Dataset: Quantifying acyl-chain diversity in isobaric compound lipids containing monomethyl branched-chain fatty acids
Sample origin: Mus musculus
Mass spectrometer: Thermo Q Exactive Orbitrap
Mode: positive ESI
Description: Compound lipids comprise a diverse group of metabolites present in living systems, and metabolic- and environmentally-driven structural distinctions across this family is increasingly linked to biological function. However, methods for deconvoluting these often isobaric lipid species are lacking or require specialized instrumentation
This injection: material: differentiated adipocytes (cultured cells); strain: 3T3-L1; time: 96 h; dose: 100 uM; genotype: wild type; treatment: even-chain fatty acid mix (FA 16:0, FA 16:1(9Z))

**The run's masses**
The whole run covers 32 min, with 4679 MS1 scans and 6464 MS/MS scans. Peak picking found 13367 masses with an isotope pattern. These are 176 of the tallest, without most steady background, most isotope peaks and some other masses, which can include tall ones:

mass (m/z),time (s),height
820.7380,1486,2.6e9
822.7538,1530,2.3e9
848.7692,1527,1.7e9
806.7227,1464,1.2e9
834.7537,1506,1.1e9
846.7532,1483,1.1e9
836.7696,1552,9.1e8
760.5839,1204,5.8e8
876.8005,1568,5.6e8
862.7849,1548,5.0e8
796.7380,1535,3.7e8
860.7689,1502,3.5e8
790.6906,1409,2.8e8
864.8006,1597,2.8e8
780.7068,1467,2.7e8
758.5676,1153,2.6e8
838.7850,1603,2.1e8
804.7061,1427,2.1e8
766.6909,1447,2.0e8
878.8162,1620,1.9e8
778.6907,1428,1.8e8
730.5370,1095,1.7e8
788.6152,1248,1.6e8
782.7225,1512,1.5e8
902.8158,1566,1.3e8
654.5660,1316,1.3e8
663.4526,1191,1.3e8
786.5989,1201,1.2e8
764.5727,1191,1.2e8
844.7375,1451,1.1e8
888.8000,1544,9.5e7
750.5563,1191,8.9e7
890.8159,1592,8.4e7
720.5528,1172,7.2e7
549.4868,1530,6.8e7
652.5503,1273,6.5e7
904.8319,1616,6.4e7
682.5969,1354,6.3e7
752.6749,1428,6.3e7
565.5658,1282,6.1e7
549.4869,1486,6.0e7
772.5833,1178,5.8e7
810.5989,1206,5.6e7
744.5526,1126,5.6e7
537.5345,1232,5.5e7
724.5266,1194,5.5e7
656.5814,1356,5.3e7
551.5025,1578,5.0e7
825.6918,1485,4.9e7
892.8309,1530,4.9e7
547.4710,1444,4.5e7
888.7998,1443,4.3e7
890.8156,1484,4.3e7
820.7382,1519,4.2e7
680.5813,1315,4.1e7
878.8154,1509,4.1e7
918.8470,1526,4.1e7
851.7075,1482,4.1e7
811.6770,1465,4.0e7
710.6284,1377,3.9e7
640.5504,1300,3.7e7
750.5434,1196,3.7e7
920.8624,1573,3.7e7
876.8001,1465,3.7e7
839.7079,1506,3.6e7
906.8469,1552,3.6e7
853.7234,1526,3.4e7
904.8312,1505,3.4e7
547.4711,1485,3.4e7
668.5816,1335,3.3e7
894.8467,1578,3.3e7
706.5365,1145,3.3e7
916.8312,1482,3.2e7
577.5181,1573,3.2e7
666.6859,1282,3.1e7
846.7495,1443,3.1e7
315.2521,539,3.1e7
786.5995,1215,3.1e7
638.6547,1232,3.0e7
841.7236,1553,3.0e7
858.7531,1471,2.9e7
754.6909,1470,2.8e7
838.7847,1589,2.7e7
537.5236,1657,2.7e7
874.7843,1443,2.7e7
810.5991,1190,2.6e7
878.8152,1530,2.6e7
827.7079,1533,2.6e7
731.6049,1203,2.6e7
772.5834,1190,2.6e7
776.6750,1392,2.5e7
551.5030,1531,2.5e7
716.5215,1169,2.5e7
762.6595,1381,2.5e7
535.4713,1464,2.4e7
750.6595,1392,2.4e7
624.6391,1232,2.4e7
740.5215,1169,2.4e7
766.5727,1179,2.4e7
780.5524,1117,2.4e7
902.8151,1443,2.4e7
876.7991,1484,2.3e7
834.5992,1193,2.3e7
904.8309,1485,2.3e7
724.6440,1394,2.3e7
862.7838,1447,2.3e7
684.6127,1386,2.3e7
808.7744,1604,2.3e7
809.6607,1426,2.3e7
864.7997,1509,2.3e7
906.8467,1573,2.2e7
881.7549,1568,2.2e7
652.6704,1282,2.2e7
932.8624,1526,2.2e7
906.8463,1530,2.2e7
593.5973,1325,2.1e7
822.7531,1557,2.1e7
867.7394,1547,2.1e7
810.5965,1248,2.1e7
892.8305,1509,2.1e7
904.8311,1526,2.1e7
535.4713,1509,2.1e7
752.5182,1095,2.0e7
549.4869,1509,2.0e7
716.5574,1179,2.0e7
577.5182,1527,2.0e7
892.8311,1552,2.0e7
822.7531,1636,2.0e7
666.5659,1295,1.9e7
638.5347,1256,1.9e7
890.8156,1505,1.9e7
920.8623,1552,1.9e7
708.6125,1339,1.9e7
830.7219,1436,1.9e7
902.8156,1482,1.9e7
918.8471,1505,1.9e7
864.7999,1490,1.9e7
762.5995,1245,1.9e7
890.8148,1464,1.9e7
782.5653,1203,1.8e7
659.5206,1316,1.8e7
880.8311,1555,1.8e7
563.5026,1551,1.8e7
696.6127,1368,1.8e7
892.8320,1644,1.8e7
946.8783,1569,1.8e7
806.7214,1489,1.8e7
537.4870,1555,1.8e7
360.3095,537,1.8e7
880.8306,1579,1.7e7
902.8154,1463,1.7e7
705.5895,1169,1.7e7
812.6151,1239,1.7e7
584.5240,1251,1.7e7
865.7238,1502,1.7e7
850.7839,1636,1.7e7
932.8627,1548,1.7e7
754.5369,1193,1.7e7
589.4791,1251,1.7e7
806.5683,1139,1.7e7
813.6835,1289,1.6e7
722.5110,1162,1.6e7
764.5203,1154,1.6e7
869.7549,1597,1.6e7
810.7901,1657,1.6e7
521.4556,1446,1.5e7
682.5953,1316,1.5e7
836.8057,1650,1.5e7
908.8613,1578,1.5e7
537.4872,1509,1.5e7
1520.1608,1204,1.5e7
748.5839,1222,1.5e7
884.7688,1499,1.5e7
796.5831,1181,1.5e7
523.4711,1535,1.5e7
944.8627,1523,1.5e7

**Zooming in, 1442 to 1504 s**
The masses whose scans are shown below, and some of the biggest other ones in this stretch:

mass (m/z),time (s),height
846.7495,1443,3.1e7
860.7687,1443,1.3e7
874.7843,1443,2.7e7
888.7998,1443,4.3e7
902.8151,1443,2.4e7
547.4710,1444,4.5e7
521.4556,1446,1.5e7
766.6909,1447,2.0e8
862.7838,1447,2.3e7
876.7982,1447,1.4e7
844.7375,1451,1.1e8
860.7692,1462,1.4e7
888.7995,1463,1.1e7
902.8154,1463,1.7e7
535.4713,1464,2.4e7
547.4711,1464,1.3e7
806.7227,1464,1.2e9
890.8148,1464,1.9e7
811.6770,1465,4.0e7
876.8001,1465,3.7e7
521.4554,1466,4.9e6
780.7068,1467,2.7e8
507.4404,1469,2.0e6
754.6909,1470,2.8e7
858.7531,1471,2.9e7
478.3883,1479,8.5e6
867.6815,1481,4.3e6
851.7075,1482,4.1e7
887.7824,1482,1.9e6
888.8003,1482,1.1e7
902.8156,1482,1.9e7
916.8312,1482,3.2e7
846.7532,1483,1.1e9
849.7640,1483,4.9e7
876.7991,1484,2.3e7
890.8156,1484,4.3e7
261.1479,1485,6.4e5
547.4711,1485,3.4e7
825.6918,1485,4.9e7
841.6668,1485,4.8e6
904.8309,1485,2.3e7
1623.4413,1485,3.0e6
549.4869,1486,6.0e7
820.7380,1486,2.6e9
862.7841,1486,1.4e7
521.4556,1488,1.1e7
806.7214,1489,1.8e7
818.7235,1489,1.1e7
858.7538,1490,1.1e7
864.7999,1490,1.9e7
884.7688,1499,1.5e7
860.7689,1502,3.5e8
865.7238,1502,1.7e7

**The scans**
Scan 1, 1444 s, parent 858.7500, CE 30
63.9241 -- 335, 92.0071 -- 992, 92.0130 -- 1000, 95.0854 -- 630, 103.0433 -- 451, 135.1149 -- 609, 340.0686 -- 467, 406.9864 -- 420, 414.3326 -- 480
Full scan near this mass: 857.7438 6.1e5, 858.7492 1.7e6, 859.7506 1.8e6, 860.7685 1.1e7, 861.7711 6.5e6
Tentative composition C54H100NO6+. This scan alone may not settle the call. Some main peaks are unassigned, so the spectrum may be mixed.

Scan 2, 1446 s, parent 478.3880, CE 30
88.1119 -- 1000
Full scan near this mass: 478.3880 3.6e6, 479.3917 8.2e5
Tentative composition C29H52NO4+. Estimated probability 0.88. Class: Steroids and steroid derivatives. This scan alone may not settle the call.
Peaks:
  m/z 88.1119 C5H14N+

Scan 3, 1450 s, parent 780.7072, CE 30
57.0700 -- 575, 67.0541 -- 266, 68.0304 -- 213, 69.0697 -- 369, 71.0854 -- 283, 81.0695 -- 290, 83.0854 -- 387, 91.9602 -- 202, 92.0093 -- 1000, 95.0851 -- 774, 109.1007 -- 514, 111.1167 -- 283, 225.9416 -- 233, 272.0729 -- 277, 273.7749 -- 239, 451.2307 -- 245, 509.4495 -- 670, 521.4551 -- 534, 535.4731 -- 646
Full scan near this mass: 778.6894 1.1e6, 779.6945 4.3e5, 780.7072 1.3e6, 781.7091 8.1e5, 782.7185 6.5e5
Tentative composition C48H94NO6+.
Peaks:
  m/z 521.4551 C33H61O4+
  m/z 111.1167 C8H15+
  m/z 109.1007 C8H13+
  m/z 95.0851 C7H11+
  m/z 83.0854 C6H11+
  m/z 81.0695 C6H9+
  m/z 71.0854 C5H11+
  m/z 69.0697 C5H9+
  m/z 67.0541 C5H7+
  m/z 57.0700 C4H9+

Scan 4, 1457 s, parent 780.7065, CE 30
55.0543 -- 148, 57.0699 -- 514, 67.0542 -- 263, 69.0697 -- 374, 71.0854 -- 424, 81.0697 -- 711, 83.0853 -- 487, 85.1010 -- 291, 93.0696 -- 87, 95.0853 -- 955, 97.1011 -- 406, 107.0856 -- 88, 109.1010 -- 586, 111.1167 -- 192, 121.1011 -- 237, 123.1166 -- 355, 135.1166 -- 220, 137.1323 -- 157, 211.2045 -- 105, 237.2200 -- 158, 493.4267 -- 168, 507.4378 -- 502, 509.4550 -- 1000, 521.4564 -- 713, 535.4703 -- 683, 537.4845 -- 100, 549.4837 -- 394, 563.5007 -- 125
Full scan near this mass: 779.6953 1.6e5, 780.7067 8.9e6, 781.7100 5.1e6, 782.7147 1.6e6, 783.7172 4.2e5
Level 3: TG 45:1 | C48H90O6 | [M+NH4]+.
Peaks:
  m/z 563.5007 C36H67O4+
  m/z 535.4703 C34H63O4+
  m/z 521.4564 C33H61O4+
  m/z 509.4550 C32H61O4+
  m/z 507.4378 C32H59O4+
  m/z 237.2200 C16H29O+
  m/z 211.2045 C14H27O+
  m/z 137.1323 C10H17+
  m/z 135.1166 C10H15+
  m/z 123.1166 C9H15+
  m/z 121.1011 C9H13+
  m/z 111.1167 C8H15+
  m/z 109.1010 C8H13+
  m/z 107.0856 C8H11+
  m/z 97.1011 C7H13+
  m/z 95.0853 C7H11+
  m/z 93.0696 C7H9+
  m/z 85.1010 C6H13+
  m/z 83.0853 C6H11+
  m/z 81.0697 C6H9+
  m/z 71.0854 C5H11+
  m/z 69.0697 C5H9+
  m/z 67.0542 C5H7+
  m/z 57.0699 C4H9+
  m/z 55.0543 C4H7+

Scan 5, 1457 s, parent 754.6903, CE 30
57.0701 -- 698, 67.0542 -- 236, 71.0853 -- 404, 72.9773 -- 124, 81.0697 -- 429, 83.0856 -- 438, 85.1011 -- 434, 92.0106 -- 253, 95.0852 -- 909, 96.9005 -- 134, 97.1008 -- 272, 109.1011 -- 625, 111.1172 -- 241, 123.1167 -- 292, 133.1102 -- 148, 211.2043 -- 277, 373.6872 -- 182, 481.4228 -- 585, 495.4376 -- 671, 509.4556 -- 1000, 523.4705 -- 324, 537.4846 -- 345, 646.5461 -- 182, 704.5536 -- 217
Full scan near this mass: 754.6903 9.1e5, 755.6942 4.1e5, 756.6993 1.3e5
Level 3: TG 43:0 | C46H88O6 | [M+NH4]+.
Peaks:
  m/z 537.4846 C34H65O4+
  m/z 523.4705 C33H63O4+
  m/z 509.4556 C32H61O4+
  m/z 481.4228 C30H57O4+
  m/z 211.2043 C14H27O+
  m/z 123.1167 C9H15+
  m/z 111.1172 C8H15+
  m/z 109.1011 C8H13+
  m/z 97.1008 C7H13+
  m/z 95.0852 C7H11+
  m/z 85.1011 C6H13+
  m/z 83.0856 C6H11+
  m/z 81.0697 C6H9+
  m/z 71.0853 C5H11+
  m/z 67.0542 C5H7+
  m/z 57.0701 C4H9+

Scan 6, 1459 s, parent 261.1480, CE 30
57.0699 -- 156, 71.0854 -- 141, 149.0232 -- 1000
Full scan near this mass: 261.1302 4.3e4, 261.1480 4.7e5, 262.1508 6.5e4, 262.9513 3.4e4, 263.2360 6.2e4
Composition C16H21O3+; not identified further. Estimated probability 1.00. Class: Benzene and substituted derivatives.
Peaks:
  m/z 149.0232 C8H5O3+
  m/z 71.0854 C5H11+
  m/z 57.0699 C4H9+

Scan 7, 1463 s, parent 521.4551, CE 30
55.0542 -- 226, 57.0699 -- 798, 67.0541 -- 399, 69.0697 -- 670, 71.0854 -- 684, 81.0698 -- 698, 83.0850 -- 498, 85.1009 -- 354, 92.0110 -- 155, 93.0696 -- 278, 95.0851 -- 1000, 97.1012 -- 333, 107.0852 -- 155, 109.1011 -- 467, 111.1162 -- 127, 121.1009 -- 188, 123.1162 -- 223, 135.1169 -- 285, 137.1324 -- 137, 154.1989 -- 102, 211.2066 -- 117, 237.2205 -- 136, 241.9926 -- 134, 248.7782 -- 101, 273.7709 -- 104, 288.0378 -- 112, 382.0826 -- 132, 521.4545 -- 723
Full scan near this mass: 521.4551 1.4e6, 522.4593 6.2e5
Appears at about the same time as scan 4, whose fragments include this mass, so it may be a piece formed before the scan. Without that clue: Composition C33H61O4+; not identified further. Estimated probability 0.99. Class: Glycerolipids.
Peaks:
  m/z 521.4545 C33H61O4+ (precursor)
  m/z 237.2205 C16H29O+
  m/z 137.1324 C10H17+
  m/z 135.1169 C10H15+
  m/z 123.1162 C9H15+
  m/z 121.1009 C9H13+
  m/z 111.1162 C8H15+
  m/z 109.1011 C8H13+
  m/z 107.0852 C8H11+
  m/z 97.1012 C7H13+
  m/z 95.0851 C7H11+
  m/z 93.0696 C7H9+
  m/z 85.1009 C6H13+
  m/z 83.0850 C6H11+
  m/z 81.0698 C6H9+
  m/z 71.0854 C5H11+
  m/z 69.0697 C5H9+
  m/z 67.0541 C5H7+
  m/z 57.0699 C4H9+
  m/z 55.0542 C4H7+

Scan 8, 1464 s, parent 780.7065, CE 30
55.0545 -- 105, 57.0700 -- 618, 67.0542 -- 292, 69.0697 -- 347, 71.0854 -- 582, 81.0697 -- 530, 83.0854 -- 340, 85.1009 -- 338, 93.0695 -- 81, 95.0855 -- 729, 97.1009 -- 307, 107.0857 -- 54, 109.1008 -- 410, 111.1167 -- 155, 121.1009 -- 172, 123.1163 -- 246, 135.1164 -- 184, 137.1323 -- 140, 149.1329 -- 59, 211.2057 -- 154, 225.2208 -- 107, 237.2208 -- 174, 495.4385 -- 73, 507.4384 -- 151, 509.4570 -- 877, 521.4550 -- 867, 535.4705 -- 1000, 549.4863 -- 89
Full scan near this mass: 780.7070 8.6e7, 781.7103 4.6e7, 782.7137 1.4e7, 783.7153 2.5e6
[M+NH4]+ of TG 45:1, C48H90O6 (rule-based lipid annotation).
Peaks:
  m/z 549.4863 C35H65O4+
  m/z 535.4705 C34H63O4+
  m/z 521.4550 C33H61O4+
  m/z 507.4384 C32H59O4+
  m/z 495.4385 C31H59O4+
  m/z 237.2208 C16H29O+
  m/z 225.2208 C15H29O+
  m/z 211.2057 C14H27O+
  m/z 149.1329 C11H17+
  m/z 137.1323 C10H17+
  m/z 135.1164 C10H15+
  m/z 123.1163 C9H15+
  m/z 121.1009 C9H13+
  m/z 111.1167 C8H15+
  m/z 109.1008 C8H13+
  m/z 107.0857 C8H11+
  m/z 97.1009 C7H13+
  m/z 95.0855 C7H11+
  m/z 93.0695 C7H9+
  m/z 85.1009 C6H13+
  m/z 83.0854 C6H11+
  m/z 81.0697 C6H9+
  m/z 71.0854 C5H11+
  m/z 69.0697 C5H9+
  m/z 67.0542 C5H7+
  m/z 57.0700 C4H9+
  m/z 55.0545 C4H7+

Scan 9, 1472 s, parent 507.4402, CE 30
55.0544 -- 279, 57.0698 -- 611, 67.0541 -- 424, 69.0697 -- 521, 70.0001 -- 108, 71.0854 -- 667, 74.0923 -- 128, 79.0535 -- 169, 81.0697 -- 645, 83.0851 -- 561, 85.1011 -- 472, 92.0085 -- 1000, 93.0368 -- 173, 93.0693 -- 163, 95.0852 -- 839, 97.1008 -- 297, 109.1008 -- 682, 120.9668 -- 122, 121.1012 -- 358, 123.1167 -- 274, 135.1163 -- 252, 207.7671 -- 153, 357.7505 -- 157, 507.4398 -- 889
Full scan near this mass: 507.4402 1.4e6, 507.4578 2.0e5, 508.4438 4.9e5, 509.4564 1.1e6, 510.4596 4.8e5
Comes out with scan 8, which has this ion among its fragments, so it may be a piece broken off in the ion source. Going by this scan only: Composition C32H59O4+; not identified further. Possibly formed in the source. Estimated probability 0.98.
Peaks:
  m/z 507.4398 C32H59O4+ (precursor)
  m/z 135.1163 C10H15+
  m/z 123.1167 C9H15+
  m/z 121.1012 C9H13+
  m/z 109.1008 C8H13+
  m/z 97.1008 C7H13+
  m/z 95.0852 C7H11+
  m/z 93.0693 C7H9+
  m/z 85.1011 C6H13+
  m/z 83.0851 C6H11+
  m/z 81.0697 C6H9+
  m/z 79.0535 C6H7+
  m/z 71.0854 C5H11+
  m/z 69.0697 C5H9+
  m/z 67.0541 C5H7+
  m/z 57.0698 C4H9+
  m/z 55.0544 C4H7+

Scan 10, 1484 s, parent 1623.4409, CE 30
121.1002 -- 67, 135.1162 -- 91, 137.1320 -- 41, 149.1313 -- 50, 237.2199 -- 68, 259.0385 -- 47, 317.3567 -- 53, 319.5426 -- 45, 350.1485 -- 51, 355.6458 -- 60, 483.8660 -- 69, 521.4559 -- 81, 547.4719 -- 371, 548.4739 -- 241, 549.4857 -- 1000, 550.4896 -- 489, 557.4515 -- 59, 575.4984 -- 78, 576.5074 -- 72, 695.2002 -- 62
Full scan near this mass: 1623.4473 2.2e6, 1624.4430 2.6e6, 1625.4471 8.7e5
Composition C102H192NO12+; not identified further. This ion alone may not settle the call. Some main peaks are unassigned, so the spectrum may be mixed.

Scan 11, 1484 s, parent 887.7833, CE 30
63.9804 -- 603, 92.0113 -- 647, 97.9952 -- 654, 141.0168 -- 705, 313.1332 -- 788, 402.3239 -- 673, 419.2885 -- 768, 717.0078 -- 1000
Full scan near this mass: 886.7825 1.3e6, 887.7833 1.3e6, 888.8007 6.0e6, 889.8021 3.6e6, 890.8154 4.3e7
Tentative composition C55H103N2O6+. This ion alone may not settle the call.

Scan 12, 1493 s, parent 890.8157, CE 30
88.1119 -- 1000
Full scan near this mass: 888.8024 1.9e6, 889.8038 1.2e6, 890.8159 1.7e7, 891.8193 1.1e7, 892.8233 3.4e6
Composition C56H108NO6+; not identified further. Estimated probability 0.91.

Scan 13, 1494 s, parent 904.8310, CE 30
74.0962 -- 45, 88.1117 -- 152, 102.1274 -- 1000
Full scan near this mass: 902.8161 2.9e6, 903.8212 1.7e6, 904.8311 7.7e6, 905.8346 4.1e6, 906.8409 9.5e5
Tentative composition C57H110NO6+. Estimated probability 0.86.

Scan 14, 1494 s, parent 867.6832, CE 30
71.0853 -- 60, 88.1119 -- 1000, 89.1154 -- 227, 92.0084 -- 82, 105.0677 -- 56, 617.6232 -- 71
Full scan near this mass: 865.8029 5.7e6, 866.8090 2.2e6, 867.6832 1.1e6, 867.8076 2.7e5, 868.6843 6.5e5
Composition C53H96KO6+; not identified further. This ion alone may not settle the call. Some main peaks are unassigned, so the spectrum may be mixed.

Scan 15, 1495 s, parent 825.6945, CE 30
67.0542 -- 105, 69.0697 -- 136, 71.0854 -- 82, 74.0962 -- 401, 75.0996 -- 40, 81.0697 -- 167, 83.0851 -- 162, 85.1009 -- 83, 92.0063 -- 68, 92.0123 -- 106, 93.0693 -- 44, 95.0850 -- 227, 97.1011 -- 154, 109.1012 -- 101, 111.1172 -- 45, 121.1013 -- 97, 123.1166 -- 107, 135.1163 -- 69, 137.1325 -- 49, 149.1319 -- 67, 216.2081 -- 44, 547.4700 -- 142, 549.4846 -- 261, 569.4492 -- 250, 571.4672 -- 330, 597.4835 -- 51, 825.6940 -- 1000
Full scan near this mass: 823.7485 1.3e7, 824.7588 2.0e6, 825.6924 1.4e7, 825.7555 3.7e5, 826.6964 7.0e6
Composition C51H94NaO6+; not identified further. Estimated probability 0.93. Class: Glycerolipids.
Peaks:
  m/z 825.6940 C51H94NaO6+ (precursor)
  m/z 597.4835 C37H66NaO4+
  m/z 571.4672 C35H64NaO4+
  m/z 149.1319 C11H17+
  m/z 137.1325 C10H17+
  m/z 135.1163 C10H15+
  m/z 123.1166 C9H15+
  m/z 121.1013 C9H13+
  m/z 111.1172 C8H15+
  m/z 109.1012 C8H13+
  m/z 97.1011 C7H13+
  m/z 95.0850 C7H11+
  m/z 93.0693 C7H9+
  m/z 85.1009 C6H13+
  m/z 83.0851 C6H11+
  m/z 81.0697 C6H9+
  m/z 71.0854 C5H11+
  m/z 69.0697 C5H9+
  m/z 67.0542 C5H7+

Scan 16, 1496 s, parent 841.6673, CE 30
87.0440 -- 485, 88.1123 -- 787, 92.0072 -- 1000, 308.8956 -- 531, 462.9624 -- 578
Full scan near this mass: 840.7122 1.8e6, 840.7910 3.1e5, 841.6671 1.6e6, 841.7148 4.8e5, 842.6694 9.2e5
Comes out with scan 15, and the two masses fit one molecule, C51H94O6, as [M+Na]+ there and [M+K]+ here. That would make the ion C51H94KO6+.

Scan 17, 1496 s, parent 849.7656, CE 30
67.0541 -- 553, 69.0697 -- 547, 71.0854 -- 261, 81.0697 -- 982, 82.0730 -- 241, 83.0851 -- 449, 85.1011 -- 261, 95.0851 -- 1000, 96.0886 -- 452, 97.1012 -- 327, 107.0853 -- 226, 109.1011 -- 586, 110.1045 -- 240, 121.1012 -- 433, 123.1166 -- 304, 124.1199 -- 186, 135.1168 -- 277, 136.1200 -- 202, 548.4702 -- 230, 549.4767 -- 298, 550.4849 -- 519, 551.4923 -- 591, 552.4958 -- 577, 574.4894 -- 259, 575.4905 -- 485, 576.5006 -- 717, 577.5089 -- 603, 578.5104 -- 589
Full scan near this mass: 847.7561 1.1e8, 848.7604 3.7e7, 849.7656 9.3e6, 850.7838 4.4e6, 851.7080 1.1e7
Composition C52H101N2O6+; not identified further. This ion alone may not settle the call. Estimated probability 0.98.
Peaks:
  m/z 575.4905 C36H65NO4+•
  m/z 552.4958 C34H66NO4+
  m/z 135.1168 C10H15+
  m/z 123.1166 C9H15+
  m/z 121.1012 C9H13+
  m/z 109.1011 C8H13+
  m/z 107.0853 C8H11+
  m/z 97.1012 C7H13+
  m/z 95.0851 C7H11+
  m/z 85.1011 C6H13+
  m/z 83.0851 C6H11+
  m/z 81.0697 C6H9+
  m/z 71.0854 C5H11+
  m/z 69.0697 C5H9+
  m/z 67.0541 C5H7+

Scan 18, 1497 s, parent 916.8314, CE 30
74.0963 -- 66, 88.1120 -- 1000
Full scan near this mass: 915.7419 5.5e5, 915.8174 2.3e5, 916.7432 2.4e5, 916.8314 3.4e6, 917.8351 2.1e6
Tentative composition C58H110NO6+. Estimated probability 0.77. Class: Glycerolipids.

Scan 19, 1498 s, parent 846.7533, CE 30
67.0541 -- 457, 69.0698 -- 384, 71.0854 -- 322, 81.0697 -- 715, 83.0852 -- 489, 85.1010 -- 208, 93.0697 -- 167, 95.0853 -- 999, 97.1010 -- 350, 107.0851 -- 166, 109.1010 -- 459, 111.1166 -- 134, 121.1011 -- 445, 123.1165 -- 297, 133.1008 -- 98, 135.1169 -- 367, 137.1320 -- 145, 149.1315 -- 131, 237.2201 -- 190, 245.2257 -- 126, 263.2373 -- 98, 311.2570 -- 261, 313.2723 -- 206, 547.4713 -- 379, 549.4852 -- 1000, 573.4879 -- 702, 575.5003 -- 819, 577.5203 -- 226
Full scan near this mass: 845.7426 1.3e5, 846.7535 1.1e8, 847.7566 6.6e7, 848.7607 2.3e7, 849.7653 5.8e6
triacylglycerol; TG 50:3; C53H96O6; [M+NH4]+.
Peaks:
  m/z 575.5003 C37H67O4+
  m/z 573.4879 C37H65O4+
  m/z 549.4852 C35H65O4+
  m/z 547.4713 C35H63O4+
  m/z 313.2723 C19H37O3+
  m/z 311.2570 C19H35O3+
  m/z 245.2257 C18H29+
  m/z 237.2201 C16H29O+
  m/z 149.1315 C11H17+
  m/z 137.1320 C10H17+
  m/z 135.1169 C10H15+
  m/z 133.1008 C10H13+
  m/z 123.1165 C9H15+
  m/z 121.1011 C9H13+
  m/z 111.1166 C8H15+
  m/z 109.1010 C8H13+
  m/z 107.0851 C8H11+
  m/z 97.1010 C7H13+
  m/z 95.0853 C7H11+
  m/z 93.0697 C7H9+
  m/z 85.1010 C6H13+
  m/z 83.0852 C6H11+
  m/z 81.0697 C6H9+
  m/z 71.0854 C5H11+
  m/z 69.0698 C5H9+
  m/z 67.0541 C5H7+

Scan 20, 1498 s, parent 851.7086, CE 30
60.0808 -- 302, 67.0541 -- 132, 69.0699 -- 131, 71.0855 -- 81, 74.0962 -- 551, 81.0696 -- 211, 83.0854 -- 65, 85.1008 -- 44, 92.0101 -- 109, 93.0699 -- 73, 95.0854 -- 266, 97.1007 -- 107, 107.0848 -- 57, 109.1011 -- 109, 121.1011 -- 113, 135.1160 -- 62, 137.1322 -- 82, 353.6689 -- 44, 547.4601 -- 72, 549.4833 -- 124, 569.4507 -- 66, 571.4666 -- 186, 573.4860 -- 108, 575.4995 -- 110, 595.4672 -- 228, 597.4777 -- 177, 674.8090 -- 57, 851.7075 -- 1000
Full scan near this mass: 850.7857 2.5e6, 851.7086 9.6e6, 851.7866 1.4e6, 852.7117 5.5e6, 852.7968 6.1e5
Elutes with scan 19, and together they fit one molecule, C53H96O6, as [M+NH4]+ there and [M+Na]+ here. The ion is then C53H96NaO6+.
Peaks:
  m/z 851.7075 C53H96NaO6+ (precursor)
  m/z 595.4672 C37H64NaO4+
  m/z 575.4995 C35H68NaO4+
  m/z 573.4860 C37H65O4+
  m/z 571.4666 C35H64NaO4+
  m/z 569.4507 C35H62NaO4+
  m/z 549.4833 C33H66NaO4+
  m/z 137.1322 C10H17+
  m/z 135.1160 C10H15+
  m/z 121.1011 C9H13+
  m/z 109.1011 C8H13+
  m/z 107.0848 C8H11+
  m/z 97.1007 C7H13+
  m/z 95.0854 C7H11+
  m/z 93.0699 C7H9+
  m/z 85.1008 C6H13+
  m/z 83.0854 C6H11+
  m/z 81.0696 C6H9+
  m/z 71.0855 C5H11+
  m/z 69.0699 C5H9+
  m/z 67.0541 C5H7+

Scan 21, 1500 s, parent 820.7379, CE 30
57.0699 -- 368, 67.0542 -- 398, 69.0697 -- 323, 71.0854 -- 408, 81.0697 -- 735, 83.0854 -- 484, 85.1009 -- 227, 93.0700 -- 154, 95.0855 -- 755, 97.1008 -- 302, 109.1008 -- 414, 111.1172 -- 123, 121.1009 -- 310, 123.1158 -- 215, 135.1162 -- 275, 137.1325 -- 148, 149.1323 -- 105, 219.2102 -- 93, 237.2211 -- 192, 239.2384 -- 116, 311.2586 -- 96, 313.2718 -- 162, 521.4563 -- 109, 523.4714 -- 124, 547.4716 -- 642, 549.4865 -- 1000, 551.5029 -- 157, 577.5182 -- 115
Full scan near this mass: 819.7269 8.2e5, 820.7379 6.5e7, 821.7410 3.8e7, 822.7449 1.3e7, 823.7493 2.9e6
Appears at about the same time as scan 15, and together they fit one molecule, C51H94O6, as [M+Na]+ there and [M+NH4]+ here. [M+NH4]+ of TG 48:2, C51H94O6 (rule-based lipid annotation).
Peaks:
  m/z 577.5182 C37H69O4+
  m/z 551.5029 C35H67O4+
  m/z 549.4865 C35H65O4+
  m/z 547.4716 C35H63O4+
  m/z 523.4714 C33H63O4+
  m/z 521.4563 C33H61O4+
  m/z 237.2211 C16H29O+
  m/z 219.2102 C16H27+
  m/z 149.1323 C11H17+
  m/z 137.1325 C10H17+
  m/z 135.1162 C10H15+
  m/z 123.1158 C9H15+
  m/z 121.1009 C9H13+
  m/z 111.1172 C8H15+
  m/z 109.1008 C8H13+
  m/z 97.1008 C7H13+
  m/z 95.0855 C7H11+
  m/z 93.0700 C7H9+
  m/z 85.1009 C6H13+
  m/z 83.0854 C6H11+
  m/z 81.0697 C6H9+
  m/z 71.0854 C5H11+
  m/z 69.0697 C5H9+
  m/z 67.0542 C5H7+
  m/z 57.0699 C4H9+

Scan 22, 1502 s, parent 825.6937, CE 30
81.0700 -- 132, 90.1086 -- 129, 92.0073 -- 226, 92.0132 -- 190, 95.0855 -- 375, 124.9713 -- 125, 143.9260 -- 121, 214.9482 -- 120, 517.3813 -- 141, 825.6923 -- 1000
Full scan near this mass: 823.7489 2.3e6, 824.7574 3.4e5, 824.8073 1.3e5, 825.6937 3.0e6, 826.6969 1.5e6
Appears at about the same time as scan 21, and together they fit one molecule, C51H94O6, as [M+NH4]+ there and [M+Na]+ here. Without that clue: Tentative composition C53H93O6+. This scan alone may not settle the call.

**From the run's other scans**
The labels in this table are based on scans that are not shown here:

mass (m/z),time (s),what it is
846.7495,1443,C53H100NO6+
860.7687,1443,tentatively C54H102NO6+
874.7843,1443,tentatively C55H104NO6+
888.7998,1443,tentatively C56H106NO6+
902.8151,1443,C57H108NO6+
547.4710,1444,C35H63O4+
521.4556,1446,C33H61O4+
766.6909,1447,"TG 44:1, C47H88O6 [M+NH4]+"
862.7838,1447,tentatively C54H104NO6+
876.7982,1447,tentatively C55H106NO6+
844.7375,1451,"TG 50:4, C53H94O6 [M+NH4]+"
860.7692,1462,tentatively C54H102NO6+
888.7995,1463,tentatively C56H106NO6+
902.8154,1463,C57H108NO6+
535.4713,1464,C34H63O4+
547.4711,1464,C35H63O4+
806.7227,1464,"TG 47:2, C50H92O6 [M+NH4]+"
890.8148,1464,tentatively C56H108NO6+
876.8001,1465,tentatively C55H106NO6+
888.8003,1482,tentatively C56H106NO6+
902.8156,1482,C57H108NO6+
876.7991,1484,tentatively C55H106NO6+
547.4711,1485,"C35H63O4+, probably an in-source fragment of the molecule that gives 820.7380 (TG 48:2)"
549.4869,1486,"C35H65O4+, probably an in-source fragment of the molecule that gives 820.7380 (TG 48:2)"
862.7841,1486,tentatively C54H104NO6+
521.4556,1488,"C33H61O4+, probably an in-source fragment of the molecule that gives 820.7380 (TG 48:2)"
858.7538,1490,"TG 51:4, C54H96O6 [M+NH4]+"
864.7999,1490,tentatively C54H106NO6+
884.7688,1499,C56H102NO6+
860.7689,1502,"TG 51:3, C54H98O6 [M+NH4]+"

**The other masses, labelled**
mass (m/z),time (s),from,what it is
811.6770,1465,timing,probably [M+Na]+ of the molecule that gives 806.7227 (TG 47:2)
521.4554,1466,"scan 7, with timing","C33H61O4+, probably an in-source fragment of the molecule that gives 780.7068 (TG 45:1)"
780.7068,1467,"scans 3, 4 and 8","TG 45:1, C48H90O6 [M+NH4]+"
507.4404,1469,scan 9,probably C32H59O4+
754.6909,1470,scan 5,"TG 43:0, C46H88O6 [M+NH4]+"
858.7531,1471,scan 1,tentatively C54H100NO6+ (the spectrum may be mixed)
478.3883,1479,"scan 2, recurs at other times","tentatively C29H52NO4+ (perhaps background, or a peak's tail)"
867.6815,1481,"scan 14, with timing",probably [M+K]+ of the molecule that gives 846.7532 (TG 50:3)
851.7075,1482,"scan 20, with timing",probably [M+Na]+ of the molecule that gives 846.7532 (TG 50:3)
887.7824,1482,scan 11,tentatively C55H103N2O6+
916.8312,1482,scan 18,tentatively C58H110NO6+
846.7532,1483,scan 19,"TG 50:3, C53H96O6 [M+NH4]+"
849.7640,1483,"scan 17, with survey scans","probably an isotope peak of 846.7532, and not the ion that its scan alone suggests"
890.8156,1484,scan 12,C56H108NO6+
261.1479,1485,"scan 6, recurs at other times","C16H21O3+ (perhaps background, or a peak's tail)"
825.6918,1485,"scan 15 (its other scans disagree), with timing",probably [M+Na]+ of the molecule that gives 820.7380 (TG 48:2)
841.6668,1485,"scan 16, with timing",probably [M+K]+ of the molecule that gives 820.7380 (TG 48:2)
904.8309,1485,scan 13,tentatively C57H110NO6+
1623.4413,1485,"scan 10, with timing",probably [2M+NH4]+ of the molecule that gives 820.7380 (TG 48:2)
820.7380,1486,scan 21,"TG 48:2, C51H94O6 [M+NH4]+"
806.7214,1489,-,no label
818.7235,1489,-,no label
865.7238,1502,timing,probably [M+Na]+ of the molecule that gives 860.7689 (TG 51:3)

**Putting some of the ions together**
- At 1464 s, 2 masses probably come from one molecule, TG 47:2 (C50H92O6): 806.7227 [M+NH4]+ and 811.6770 [M+Na]+.
- At 1467 s, 2 masses probably come from one molecule, TG 45:1 (C48H90O6): 780.7068 [M+NH4]+ and 521.4554 fragment.
- At 1483 s, 3 masses probably come from one molecule, TG 50:3 (C53H96O6): 846.7532 [M+NH4]+, 851.7075 [M+Na]+ and 867.6815 [M+K]+.
- At 1486 s, 7 masses probably come from one molecule, TG 48:2 (C51H94O6): 820.7380 [M+NH4]+, 825.6918 [M+Na]+, 841.6668 [M+K]+, 1623.4413 [2M+NH4]+, 521.4556 fragment, 547.4711 fragment and 549.4869 fragment.
- At 1502 s, 2 masses probably come from one molecule, TG 51:3 (C54H98O6): 860.7689 [M+NH4]+ and 865.7238 [M+Na]+.